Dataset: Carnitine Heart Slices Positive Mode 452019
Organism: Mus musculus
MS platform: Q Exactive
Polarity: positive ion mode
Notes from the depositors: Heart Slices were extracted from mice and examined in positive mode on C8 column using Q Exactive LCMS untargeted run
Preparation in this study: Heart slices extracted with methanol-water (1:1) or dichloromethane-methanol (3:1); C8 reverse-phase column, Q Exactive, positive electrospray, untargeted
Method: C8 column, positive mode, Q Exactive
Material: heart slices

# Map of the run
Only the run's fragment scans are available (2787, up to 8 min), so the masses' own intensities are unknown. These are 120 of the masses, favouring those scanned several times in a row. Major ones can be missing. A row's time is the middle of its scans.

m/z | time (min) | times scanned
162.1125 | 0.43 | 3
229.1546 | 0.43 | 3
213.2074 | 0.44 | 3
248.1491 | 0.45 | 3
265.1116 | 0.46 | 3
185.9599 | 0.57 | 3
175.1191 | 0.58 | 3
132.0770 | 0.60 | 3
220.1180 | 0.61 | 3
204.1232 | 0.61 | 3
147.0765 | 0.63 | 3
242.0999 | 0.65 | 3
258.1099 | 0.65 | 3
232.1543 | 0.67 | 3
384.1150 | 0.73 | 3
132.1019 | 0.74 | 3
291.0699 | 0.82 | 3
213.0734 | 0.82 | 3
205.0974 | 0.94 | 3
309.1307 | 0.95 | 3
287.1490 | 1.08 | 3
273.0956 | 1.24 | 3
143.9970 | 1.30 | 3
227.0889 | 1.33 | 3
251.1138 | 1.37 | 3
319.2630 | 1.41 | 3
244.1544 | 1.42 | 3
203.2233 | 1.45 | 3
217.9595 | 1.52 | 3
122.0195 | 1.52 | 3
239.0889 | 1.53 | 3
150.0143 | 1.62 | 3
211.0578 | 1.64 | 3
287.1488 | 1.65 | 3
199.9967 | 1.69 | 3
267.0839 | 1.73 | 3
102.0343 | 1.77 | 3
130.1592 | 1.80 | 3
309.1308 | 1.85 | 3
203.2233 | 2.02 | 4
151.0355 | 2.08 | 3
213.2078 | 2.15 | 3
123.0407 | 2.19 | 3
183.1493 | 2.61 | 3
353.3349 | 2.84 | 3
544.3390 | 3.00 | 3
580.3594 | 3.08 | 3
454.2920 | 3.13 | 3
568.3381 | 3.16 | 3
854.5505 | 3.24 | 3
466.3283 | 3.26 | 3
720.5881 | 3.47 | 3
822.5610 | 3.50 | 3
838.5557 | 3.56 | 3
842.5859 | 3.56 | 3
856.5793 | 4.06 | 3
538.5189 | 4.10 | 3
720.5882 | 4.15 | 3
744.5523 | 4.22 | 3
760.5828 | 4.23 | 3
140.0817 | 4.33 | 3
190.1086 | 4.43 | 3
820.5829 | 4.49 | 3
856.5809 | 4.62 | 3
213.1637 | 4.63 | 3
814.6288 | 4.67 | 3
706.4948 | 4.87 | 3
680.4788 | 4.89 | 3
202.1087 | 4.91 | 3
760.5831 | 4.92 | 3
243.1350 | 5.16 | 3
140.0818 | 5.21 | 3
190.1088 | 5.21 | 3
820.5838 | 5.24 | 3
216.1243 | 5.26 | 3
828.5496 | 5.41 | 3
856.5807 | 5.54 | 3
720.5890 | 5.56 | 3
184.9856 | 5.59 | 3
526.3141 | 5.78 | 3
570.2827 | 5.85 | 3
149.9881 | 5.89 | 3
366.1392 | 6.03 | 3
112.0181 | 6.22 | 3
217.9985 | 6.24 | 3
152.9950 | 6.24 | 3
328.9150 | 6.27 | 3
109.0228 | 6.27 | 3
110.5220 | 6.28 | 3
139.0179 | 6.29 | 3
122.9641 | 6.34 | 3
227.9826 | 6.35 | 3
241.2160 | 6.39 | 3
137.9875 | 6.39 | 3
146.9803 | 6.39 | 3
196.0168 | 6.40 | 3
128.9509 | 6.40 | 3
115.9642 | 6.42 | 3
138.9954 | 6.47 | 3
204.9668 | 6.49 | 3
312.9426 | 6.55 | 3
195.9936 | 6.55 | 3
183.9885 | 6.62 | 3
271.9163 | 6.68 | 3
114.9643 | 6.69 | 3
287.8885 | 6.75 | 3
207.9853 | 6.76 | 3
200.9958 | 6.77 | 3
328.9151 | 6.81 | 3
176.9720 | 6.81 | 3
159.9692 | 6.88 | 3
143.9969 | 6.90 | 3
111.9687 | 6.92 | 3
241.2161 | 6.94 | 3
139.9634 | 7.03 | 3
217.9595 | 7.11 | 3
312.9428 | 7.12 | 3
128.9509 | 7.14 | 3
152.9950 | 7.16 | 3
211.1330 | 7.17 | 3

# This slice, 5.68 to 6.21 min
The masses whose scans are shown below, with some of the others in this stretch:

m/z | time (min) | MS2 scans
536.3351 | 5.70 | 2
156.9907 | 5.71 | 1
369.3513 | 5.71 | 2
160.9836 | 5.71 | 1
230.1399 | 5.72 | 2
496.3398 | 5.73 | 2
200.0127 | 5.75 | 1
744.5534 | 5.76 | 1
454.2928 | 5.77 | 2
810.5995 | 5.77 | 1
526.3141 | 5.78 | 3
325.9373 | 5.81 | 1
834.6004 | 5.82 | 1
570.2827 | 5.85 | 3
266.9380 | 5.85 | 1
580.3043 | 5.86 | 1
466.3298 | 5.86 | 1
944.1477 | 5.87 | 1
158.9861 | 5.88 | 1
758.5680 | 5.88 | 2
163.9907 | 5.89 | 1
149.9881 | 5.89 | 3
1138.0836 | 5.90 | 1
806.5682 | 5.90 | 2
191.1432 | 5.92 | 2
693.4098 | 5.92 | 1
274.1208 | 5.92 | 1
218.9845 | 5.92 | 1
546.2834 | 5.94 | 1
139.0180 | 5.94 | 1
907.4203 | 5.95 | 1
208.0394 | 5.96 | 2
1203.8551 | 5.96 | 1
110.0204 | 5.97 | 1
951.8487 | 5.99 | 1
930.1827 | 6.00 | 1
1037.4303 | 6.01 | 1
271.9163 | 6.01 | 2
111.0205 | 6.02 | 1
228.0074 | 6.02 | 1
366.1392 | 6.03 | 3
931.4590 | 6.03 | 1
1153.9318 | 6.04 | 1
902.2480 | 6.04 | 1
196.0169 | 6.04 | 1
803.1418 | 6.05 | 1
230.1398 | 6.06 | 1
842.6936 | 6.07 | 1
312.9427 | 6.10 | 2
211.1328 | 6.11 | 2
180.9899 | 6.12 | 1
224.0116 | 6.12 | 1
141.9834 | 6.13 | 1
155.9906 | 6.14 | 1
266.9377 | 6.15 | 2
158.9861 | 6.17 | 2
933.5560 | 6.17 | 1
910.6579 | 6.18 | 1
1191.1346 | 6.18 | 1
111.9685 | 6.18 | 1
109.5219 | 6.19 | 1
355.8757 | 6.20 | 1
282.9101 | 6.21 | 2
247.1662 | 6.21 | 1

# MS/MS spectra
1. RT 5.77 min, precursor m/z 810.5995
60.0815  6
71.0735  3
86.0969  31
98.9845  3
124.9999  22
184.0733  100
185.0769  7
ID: PC 38:4, C46H84NO8P, [M+H]+; phosphatidylcholine by its class-specific fragments.
Annotated peaks: 184.0733 C5H15NO4P+; 124.9999 C2H6O4P+; 86.0969 C5H12N+; 60.0815 C3H10N+

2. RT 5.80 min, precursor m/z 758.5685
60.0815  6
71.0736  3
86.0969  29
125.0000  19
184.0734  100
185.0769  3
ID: Level 3: PC 34:2 | C42H80NO8P | [M+H]+.
Annotated peaks: 184.0734 C5H15NO4P+; 125.0000 C2H6O4P+; 86.0969 C5H12N+; 60.0815 C3H10N+

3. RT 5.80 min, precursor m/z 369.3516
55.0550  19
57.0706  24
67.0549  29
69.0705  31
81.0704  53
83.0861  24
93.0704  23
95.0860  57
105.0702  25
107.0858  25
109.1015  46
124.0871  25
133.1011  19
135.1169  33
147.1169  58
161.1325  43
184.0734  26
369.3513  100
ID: The ion is best explained as C27H45+.
Annotated peaks: 369.3513 precursor; 161.1325 C12H17+; 147.1169 C11H15+; 135.1169 C10H15+; 133.1011 C10H13+; 109.1015 C8H13+; 107.0858 C8H11+; 105.0702 C8H9+; 95.0860 C7H11+; 93.0704 C7H9+; 83.0861 C6H11+; 81.0704 C6H9+; 69.0705 C5H9+; 67.0549 C5H7+; 57.0706 C4H9+; 55.0550 C4H7+

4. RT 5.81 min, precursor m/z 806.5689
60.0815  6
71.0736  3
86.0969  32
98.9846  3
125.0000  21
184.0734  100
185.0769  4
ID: Level 3: PC 38:6 | C46H80NO8P | [M+H]+.
Annotated peaks: 184.0734 C5H15NO4P+; 125.0000 C2H6O4P+; 86.0969 C5H12N+; 60.0815 C3H10N+

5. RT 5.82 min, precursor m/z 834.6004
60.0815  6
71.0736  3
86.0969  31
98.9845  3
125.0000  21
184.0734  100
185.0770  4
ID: Level 3: PC 40:6 | C48H84NO8P | [M+H]+.
Annotated peaks: 184.0734 C5H15NO4P+; 125.0000 C2H6O4P+; 86.0969 C5H12N+; 60.0815 C3H10N+

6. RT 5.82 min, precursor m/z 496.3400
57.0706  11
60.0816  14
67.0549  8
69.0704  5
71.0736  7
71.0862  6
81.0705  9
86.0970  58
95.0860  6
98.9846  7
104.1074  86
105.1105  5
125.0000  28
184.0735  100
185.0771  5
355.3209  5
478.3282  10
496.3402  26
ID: The ion is C24H51NO7P+.
Annotated peaks: 496.3402 precursor; 478.3282 C24H49NO6P+ loss of H2O; 355.3209 C22H43O3+; 184.0735 C5H15NO4P+; 125.0000 C2H6O4P+; 104.1074 C5H14NO+; 98.9846 H4O4P+; 95.0860 C7H11+; 86.0970 C5H12N+; 81.0705 C6H9+; 71.0862 C5H11+; 69.0704 C5H9+; 67.0549 C5H7+; 60.0816 C3H10N+; 57.0706 C4H9+

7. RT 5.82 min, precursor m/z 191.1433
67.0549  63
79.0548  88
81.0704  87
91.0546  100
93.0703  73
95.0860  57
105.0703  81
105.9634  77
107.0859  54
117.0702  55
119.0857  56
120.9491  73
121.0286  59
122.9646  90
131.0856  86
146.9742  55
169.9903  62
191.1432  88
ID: The ion is C13H19O+.
Annotated peaks: 191.1432 precursor; 131.0856 C10H11+ loss of C3H8O; 119.0857 C9H11+ loss of C4H8O; 117.0702 C9H9+ loss of C4H10O; 107.0859 C8H11+ loss of C5H8O; 105.0703 C8H9+ loss of C5H10O; 95.0860 C7H11+ loss of C6H8O; 93.0703 C7H9+ loss of C6H10O; 91.0546 C7H7+; 81.0704 C6H9+; 79.0548 C6H7+; 67.0549 C5H7+

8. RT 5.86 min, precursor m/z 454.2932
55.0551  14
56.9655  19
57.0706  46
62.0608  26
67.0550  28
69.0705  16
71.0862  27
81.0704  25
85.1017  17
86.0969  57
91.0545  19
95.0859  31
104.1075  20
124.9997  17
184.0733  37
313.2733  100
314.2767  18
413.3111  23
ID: The ion is C21H45NO7P+. Likely class: Glycerophospholipids.
Annotated peaks: 313.2733 C19H37O3+; 184.0733 C5H15NO4P+; 124.9997 C2H6O4P+; 104.1075 C5H14NO+; 95.0859 C7H11+; 91.0545 C7H7+; 86.0969 C5H12N+; 85.1017 C6H13+; 81.0704 C6H9+; 71.0862 C5H11+; 69.0705 C5H9+; 67.0550 C5H7+; 62.0608 C2H8NO+; 57.0706 C4H9+; 55.0551 C4H7+

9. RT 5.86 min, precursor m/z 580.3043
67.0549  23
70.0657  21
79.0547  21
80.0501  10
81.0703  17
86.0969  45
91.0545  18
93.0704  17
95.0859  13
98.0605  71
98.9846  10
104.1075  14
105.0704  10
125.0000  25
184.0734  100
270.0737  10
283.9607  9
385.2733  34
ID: By mass alone: 105.0704 C8H9+, 104.1075 C5H14NO+, 98.0605 C5H8NO+, 95.0859 C7H11+, 93.0704 C7H9+, 91.0545 C7H7+, 86.0969 C5H12N+, 81.0703 C6H9+, 80.0501 C5H6N+, 79.0547 C6H7+, 70.0657 C4H8N+, 67.0549 C5H7+. Possible markers: 91.0545 (benzyl or tropylium), 70.0657 (proline immonium). Formula: undetermined. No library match.

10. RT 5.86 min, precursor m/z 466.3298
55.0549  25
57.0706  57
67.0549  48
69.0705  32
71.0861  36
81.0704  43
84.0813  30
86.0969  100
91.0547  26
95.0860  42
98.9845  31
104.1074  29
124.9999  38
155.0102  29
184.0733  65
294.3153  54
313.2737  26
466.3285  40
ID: Probably LPE O-18:1, C23H48NO6P, as [M+H]+.
Annotated peaks: 466.3285 precursor; 313.2737 C19H37O3+; 294.3153 C20H40N+; 184.0733 C5H15NO4P+; 155.0102 C3H8O5P+; 124.9999 C2H6O4P+; 104.1074 C5H14NO+; 98.9845 H4O4P+; 95.0860 C7H11+; 91.0547 C7H7+; 86.0969 C5H12N+; 84.0813 C5H10N+; 81.0704 C6H9+; 71.0861 C5H11+; 69.0705 C5H9+; 67.0549 C5H7+; 57.0706 C4H9+; 55.0549 C4H7+

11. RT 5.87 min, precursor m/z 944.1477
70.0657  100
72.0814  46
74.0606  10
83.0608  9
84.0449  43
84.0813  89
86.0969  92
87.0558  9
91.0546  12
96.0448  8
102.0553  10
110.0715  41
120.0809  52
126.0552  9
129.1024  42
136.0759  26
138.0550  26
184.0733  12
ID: By mass alone: 120.0809 C8H10N+, 110.0715 C5H8N3+, 102.0553 C4H8NO2+, 96.0448 C5H6NO+, 91.0546 C7H7+, 87.0558 C3H7N2O+, 86.0969 C5H12N+, 84.0813 C5H10N+, 84.0449 C4H6NO+, 83.0608 C4H7N2+, 74.0606 C3H8NO+, 72.0814 C4H10N+, 70.0657 C4H8N+. Possible markers: 120.0809 (phenylalanine immonium), 110.0715 (histidine immonium), 84.0813 (lysine or pipecolate immonium). Formula: undetermined. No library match.

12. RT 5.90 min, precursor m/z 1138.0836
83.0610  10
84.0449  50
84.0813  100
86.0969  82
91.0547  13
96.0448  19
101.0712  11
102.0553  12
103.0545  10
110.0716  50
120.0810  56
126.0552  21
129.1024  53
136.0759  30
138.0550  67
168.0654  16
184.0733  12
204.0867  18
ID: By mass alone: 120.0810 C8H10N+, 110.0716 C5H8N3+, 103.0545 C8H7+, 102.0553 C4H8NO2+, 101.0712 C4H9N2O+, 96.0448 C5H6NO+, 91.0547 C7H7+, 86.0969 C5H12N+, 84.0813 C5H10N+, 84.0449 C4H6NO+, 83.0610 C4H7N2+. Possible markers: 120.0810 (phenylalanine immonium), 110.0716 (histidine immonium), 84.0813 (lysine or pipecolate immonium). Formula: undetermined. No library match.

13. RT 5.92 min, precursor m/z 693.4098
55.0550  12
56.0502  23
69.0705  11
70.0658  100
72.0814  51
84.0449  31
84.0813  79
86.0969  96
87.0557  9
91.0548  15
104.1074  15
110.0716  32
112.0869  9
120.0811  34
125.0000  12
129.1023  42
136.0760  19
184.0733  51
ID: By mass alone: 136.0760 C8H10NO+, 120.0811 C8H10N+, 112.0869 C5H10N3+, 110.0716 C5H8N3+, 104.1074 C5H14NO+, 91.0548 C7H7+, 87.0557 C3H7N2O+, 86.0969 C5H12N+, 84.0813 C5H10N+, 84.0449 C4H6NO+, 72.0814 C4H10N+, 70.0658 C4H8N+, 69.0705 C5H9+, 56.0502 C3H6N+, 55.0550 C4H7+. Possible markers: 136.0760 (tyrosine immonium), 120.0811 (phenylalanine immonium), 110.0716 (histidine immonium). Formula: undetermined. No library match.

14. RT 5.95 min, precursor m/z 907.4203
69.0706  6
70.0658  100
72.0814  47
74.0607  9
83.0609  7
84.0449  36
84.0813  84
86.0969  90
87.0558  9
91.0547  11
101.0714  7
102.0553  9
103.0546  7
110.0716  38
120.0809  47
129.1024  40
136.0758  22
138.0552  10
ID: By mass alone: 120.0809 C8H10N+, 110.0716 C5H8N3+, 103.0546 C8H7+, 102.0553 C4H8NO2+, 101.0714 C4H9N2O+, 91.0547 C7H7+, 87.0558 C3H7N2O+, 86.0969 C5H12N+, 84.0813 C5H10N+, 84.0449 C4H6NO+, 83.0609 C4H7N2+, 74.0607 C3H8NO+, 72.0814 C4H10N+, 70.0658 C4H8N+, 69.0706 C5H9+. Possible markers: 120.0809 (phenylalanine immonium), 110.0716 (histidine immonium), 84.0813 (lysine or pipecolate immonium). Formula: undetermined. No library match.

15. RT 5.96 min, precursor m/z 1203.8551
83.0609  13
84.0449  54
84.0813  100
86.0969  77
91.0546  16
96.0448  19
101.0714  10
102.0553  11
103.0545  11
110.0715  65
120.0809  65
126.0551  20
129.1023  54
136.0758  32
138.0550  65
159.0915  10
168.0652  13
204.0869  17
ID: By mass alone: 159.0915 C10H11N2+, 120.0809 C8H10N+, 110.0715 C5H8N3+, 103.0545 C8H7+, 102.0553 C4H8NO2+, 101.0714 C4H9N2O+, 96.0448 C5H6NO+, 91.0546 C7H7+, 86.0969 C5H12N+, 84.0813 C5H10N+, 84.0449 C4H6NO+, 83.0609 C4H7N2+. Possible markers: 120.0809 (phenylalanine immonium), 110.0715 (histidine immonium), 91.0546 (benzyl or tropylium). Formula: undetermined. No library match.

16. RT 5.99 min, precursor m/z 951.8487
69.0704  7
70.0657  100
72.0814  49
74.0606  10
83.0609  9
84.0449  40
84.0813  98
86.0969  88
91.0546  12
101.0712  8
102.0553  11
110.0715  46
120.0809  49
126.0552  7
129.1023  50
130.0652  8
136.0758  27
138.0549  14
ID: By mass alone: 130.0652 C9H8N+, 120.0809 C8H10N+, 110.0715 C5H8N3+, 102.0553 C4H8NO2+, 101.0712 C4H9N2O+, 91.0546 C7H7+, 86.0969 C5H12N+, 84.0813 C5H10N+, 84.0449 C4H6NO+, 83.0609 C4H7N2+, 74.0606 C3H8NO+, 72.0814 C4H10N+, 70.0657 C4H8N+, 69.0704 C5H9+. Possible markers: 120.0809 (phenylalanine immonium), 110.0715 (histidine immonium), 84.0813 (lysine or pipecolate immonium). Formula: undetermined. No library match.

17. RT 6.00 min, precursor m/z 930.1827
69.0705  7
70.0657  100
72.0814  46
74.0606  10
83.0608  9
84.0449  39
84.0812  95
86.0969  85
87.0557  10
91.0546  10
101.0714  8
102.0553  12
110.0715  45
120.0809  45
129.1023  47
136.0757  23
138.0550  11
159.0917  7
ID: By mass alone: 159.0917 C10H11N2+, 120.0809 C8H10N+, 110.0715 C5H8N3+, 102.0553 C4H8NO2+, 101.0714 C4H9N2O+, 91.0546 C7H7+, 87.0557 C3H7N2O+, 86.0969 C5H12N+, 84.0812 C5H10N+, 84.0449 C4H6NO+, 83.0608 C4H7N2+, 74.0606 C3H8NO+, 72.0814 C4H10N+, 70.0657 C4H8N+, 69.0705 C5H9+. Possible markers: 120.0809 (phenylalanine immonium), 110.0715 (histidine immonium), 86.0969 (leucine or isoleucine immonium). Formula: undetermined. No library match.

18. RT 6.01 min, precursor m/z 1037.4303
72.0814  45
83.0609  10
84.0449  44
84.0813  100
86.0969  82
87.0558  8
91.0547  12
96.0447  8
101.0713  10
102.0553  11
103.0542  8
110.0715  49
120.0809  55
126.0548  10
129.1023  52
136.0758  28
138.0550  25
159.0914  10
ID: By mass alone: 159.0914 C10H11N2+, 120.0809 C8H10N+, 110.0715 C5H8N3+, 103.0542 C8H7+, 102.0553 C4H8NO2+, 101.0713 C4H9N2O+, 96.0447 C5H6NO+, 91.0547 C7H7+, 87.0558 C3H7N2O+, 86.0969 C5H12N+, 84.0813 C5H10N+, 84.0449 C4H6NO+, 83.0609 C4H7N2+, 72.0814 C4H10N+. Possible markers: 120.0809 (phenylalanine immonium), 110.0715 (histidine immonium), 86.0969 (leucine or isoleucine immonium). Formula: undetermined. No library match.

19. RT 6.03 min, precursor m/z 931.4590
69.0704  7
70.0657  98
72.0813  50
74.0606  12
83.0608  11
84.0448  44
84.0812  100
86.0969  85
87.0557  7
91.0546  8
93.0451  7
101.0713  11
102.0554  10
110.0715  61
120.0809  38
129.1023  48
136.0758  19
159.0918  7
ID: By mass alone: 159.0918 C10H11N2+, 120.0809 C8H10N+, 110.0715 C5H8N3+, 102.0554 C4H8NO2+, 101.0713 C4H9N2O+, 93.0451 C5H5N2+, 91.0546 C7H7+, 87.0557 C3H7N2O+, 86.0969 C5H12N+, 84.0812 C5H10N+, 84.0448 C4H6NO+, 83.0608 C4H7N2+, 74.0606 C3H8NO+, 72.0813 C4H10N+, 70.0657 C4H8N+, 69.0704 C5H9+. Possible markers: 120.0809 (phenylalanine immonium), 110.0715 (histidine immonium), 86.0969 (leucine or isoleucine immonium). Formula: undetermined. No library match.

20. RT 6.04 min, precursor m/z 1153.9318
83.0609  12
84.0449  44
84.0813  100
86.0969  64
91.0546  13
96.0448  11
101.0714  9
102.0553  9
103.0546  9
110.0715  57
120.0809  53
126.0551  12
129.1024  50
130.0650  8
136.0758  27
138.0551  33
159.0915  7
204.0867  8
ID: By mass alone: 159.0915 C10H11N2+, 130.0650 C9H8N+, 120.0809 C8H10N+, 110.0715 C5H8N3+, 103.0546 C8H7+, 102.0553 C4H8NO2+, 101.0714 C4H9N2O+, 96.0448 C5H6NO+, 91.0546 C7H7+, 86.0969 C5H12N+, 84.0813 C5H10N+, 84.0449 C4H6NO+, 83.0609 C4H7N2+. Possible markers: 120.0809 (phenylalanine immonium), 110.0715 (histidine immonium), 86.0969 (leucine or isoleucine immonium). Formula: undetermined. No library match.

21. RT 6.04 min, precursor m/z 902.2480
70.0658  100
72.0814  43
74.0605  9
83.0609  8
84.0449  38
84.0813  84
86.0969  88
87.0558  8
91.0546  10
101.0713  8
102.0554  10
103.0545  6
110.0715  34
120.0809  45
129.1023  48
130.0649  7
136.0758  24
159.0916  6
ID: By mass alone: 159.0916 C10H11N2+, 130.0649 C9H8N+, 120.0809 C8H10N+, 110.0715 C5H8N3+, 103.0545 C8H7+, 102.0554 C4H8NO2+, 101.0713 C4H9N2O+, 91.0546 C7H7+, 87.0558 C3H7N2O+, 86.0969 C5H12N+, 84.0813 C5H10N+, 84.0449 C4H6NO+, 83.0609 C4H7N2+, 74.0605 C3H8NO+, 72.0814 C4H10N+, 70.0658 C4H8N+. Possible markers: 120.0809 (phenylalanine immonium), 110.0715 (histidine immonium), 86.0969 (leucine or isoleucine immonium). Formula: undetermined. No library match.

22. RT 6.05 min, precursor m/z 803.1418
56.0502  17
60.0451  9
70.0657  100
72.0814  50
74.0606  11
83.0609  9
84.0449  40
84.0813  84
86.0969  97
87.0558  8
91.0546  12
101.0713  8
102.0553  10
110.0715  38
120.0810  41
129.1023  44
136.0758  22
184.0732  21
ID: By mass alone: 120.0810 C8H10N+, 110.0715 C5H8N3+, 102.0553 C4H8NO2+, 101.0713 C4H9N2O+, 91.0546 C7H7+, 87.0558 C3H7N2O+, 86.0969 C5H12N+, 84.0813 C5H10N+, 84.0449 C4H6NO+, 83.0609 C4H7N2+, 74.0606 C3H8NO+, 72.0814 C4H10N+, 70.0657 C4H8N+, 60.0451 C2H6NO+, 56.0502 C3H6N+. Possible markers: 120.0810 (phenylalanine immonium), 110.0715 (histidine immonium), 84.0813 (lysine or pipecolate immonium). Formula: undetermined. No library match.

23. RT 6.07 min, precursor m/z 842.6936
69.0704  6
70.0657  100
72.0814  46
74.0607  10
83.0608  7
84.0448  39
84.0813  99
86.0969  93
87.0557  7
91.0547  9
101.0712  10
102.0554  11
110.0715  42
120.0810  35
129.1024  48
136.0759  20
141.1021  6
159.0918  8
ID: By mass alone: 159.0918 C10H11N2+, 120.0810 C8H10N+, 110.0715 C5H8N3+, 102.0554 C4H8NO2+, 101.0712 C4H9N2O+, 91.0547 C7H7+, 87.0557 C3H7N2O+, 86.0969 C5H12N+, 84.0813 C5H10N+, 84.0448 C4H6NO+, 83.0608 C4H7N2+, 74.0607 C3H8NO+, 72.0814 C4H10N+, 70.0657 C4H8N+, 69.0704 C5H9+. Possible markers: 120.0810 (phenylalanine immonium), 110.0715 (histidine immonium), 84.0813 (lysine or pipecolate immonium). Formula: undetermined. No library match.

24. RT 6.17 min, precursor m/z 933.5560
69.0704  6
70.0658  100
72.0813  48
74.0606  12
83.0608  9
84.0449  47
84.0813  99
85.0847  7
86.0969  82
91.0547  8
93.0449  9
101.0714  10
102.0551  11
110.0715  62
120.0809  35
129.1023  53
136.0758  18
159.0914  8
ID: By mass alone: 159.0914 C10H11N2+, 120.0809 C8H10N+, 110.0715 C5H8N3+, 102.0551 C4H8NO2+, 101.0714 C4H9N2O+, 93.0449 C5H5N2+, 91.0547 C7H7+, 86.0969 C5H12N+, 84.0813 C5H10N+, 84.0449 C4H6NO+, 83.0608 C4H7N2+, 74.0606 C3H8NO+, 72.0813 C4H10N+, 70.0658 C4H8N+, 69.0704 C5H9+. Possible markers: 120.0809 (phenylalanine immonium), 110.0715 (histidine immonium), 86.0969 (leucine or isoleucine immonium). Formula: undetermined. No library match.

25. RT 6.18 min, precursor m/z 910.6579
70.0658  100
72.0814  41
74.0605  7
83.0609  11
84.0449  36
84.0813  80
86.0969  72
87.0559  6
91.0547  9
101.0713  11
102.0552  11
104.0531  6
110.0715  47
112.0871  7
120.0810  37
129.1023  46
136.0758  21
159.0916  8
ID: By mass alone: 159.0916 C10H11N2+, 120.0810 C8H10N+, 112.0871 C5H10N3+, 110.0715 C5H8N3+, 102.0552 C4H8NO2+, 101.0713 C4H9N2O+, 91.0547 C7H7+, 87.0559 C3H7N2O+, 86.0969 C5H12N+, 84.0813 C5H10N+, 84.0449 C4H6NO+, 83.0609 C4H7N2+, 74.0605 C3H8NO+, 72.0814 C4H10N+, 70.0658 C4H8N+. Possible markers: 120.0810 (phenylalanine immonium), 110.0715 (histidine immonium), 86.0969 (leucine or isoleucine immonium). Formula: undetermined. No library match.

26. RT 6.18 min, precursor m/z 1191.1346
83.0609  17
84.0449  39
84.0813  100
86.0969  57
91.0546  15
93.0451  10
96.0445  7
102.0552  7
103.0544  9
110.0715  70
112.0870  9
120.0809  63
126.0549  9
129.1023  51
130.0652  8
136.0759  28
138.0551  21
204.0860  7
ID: By mass alone: 130.0652 C9H8N+, 120.0809 C8H10N+, 112.0870 C5H10N3+, 110.0715 C5H8N3+, 103.0544 C8H7+, 102.0552 C4H8NO2+, 93.0451 C5H5N2+, 91.0546 C7H7+, 86.0969 C5H12N+, 84.0813 C5H10N+, 84.0449 C4H6NO+, 83.0609 C4H7N2+. Possible markers: 120.0809 (phenylalanine immonium), 110.0715 (histidine immonium), 91.0546 (benzyl or tropylium). Formula: undetermined. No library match.

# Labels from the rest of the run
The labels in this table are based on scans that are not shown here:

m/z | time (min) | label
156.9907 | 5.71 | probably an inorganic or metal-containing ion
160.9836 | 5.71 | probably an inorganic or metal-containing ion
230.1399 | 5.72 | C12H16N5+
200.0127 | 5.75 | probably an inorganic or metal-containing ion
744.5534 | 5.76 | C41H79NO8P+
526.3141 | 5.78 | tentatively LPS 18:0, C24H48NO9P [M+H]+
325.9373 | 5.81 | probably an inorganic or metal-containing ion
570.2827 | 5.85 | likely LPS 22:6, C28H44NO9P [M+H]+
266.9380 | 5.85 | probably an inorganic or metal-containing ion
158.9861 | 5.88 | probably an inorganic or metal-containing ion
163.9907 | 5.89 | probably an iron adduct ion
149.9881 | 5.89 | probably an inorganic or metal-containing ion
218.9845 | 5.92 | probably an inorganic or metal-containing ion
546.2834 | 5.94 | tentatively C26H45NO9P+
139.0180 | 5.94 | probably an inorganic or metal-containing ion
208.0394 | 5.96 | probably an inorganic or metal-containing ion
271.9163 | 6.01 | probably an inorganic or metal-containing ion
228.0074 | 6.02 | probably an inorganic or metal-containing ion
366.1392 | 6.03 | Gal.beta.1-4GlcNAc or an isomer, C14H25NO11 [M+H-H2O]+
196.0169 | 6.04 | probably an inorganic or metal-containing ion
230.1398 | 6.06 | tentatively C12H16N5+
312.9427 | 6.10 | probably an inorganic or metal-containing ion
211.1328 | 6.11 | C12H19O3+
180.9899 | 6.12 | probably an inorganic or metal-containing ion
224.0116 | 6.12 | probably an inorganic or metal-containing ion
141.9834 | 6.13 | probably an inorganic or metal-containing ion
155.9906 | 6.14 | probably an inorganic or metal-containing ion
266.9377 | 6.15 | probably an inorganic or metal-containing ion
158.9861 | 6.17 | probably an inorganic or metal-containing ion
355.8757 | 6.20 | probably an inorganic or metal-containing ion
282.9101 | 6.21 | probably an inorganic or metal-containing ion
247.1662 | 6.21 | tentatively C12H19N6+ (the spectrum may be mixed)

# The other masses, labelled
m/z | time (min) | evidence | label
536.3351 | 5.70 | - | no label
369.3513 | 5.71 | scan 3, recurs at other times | C27H45+ (perhaps background, or a peak's tail)
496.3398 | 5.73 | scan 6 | C24H51NO7P+
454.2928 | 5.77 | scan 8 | C21H45NO7P+
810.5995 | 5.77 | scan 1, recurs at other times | PC 38:4, C46H84NO8P [M+H]+ (perhaps background, or a peak's tail)
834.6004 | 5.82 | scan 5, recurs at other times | PC 40:6, C48H84NO8P [M+H]+ (perhaps background, or a peak's tail)
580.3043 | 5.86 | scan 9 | no label
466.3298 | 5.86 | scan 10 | likely LPE O-18:1, C23H48NO6P [M+H]+
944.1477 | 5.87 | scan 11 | no label
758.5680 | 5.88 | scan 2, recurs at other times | PC 34:2, C42H80NO8P [M+H]+ (perhaps background, or a peak's tail)
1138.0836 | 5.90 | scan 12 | no label
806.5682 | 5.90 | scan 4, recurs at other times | PC 38:6, C46H80NO8P [M+H]+ (perhaps background, or a peak's tail)
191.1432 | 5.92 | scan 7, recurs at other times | C13H19O+ (perhaps background, or a peak's tail)
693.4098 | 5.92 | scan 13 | no label
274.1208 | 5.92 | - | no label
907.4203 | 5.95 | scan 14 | no label
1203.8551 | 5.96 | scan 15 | no label
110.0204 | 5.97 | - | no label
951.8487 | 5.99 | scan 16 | no label
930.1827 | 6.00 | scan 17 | no label
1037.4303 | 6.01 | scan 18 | no label
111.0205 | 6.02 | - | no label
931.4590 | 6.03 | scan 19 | no label
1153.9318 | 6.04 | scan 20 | no label
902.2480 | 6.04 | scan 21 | no label
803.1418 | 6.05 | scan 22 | no label
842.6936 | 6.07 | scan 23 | no label
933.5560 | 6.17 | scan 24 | no label
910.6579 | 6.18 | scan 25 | no label
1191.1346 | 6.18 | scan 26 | no label
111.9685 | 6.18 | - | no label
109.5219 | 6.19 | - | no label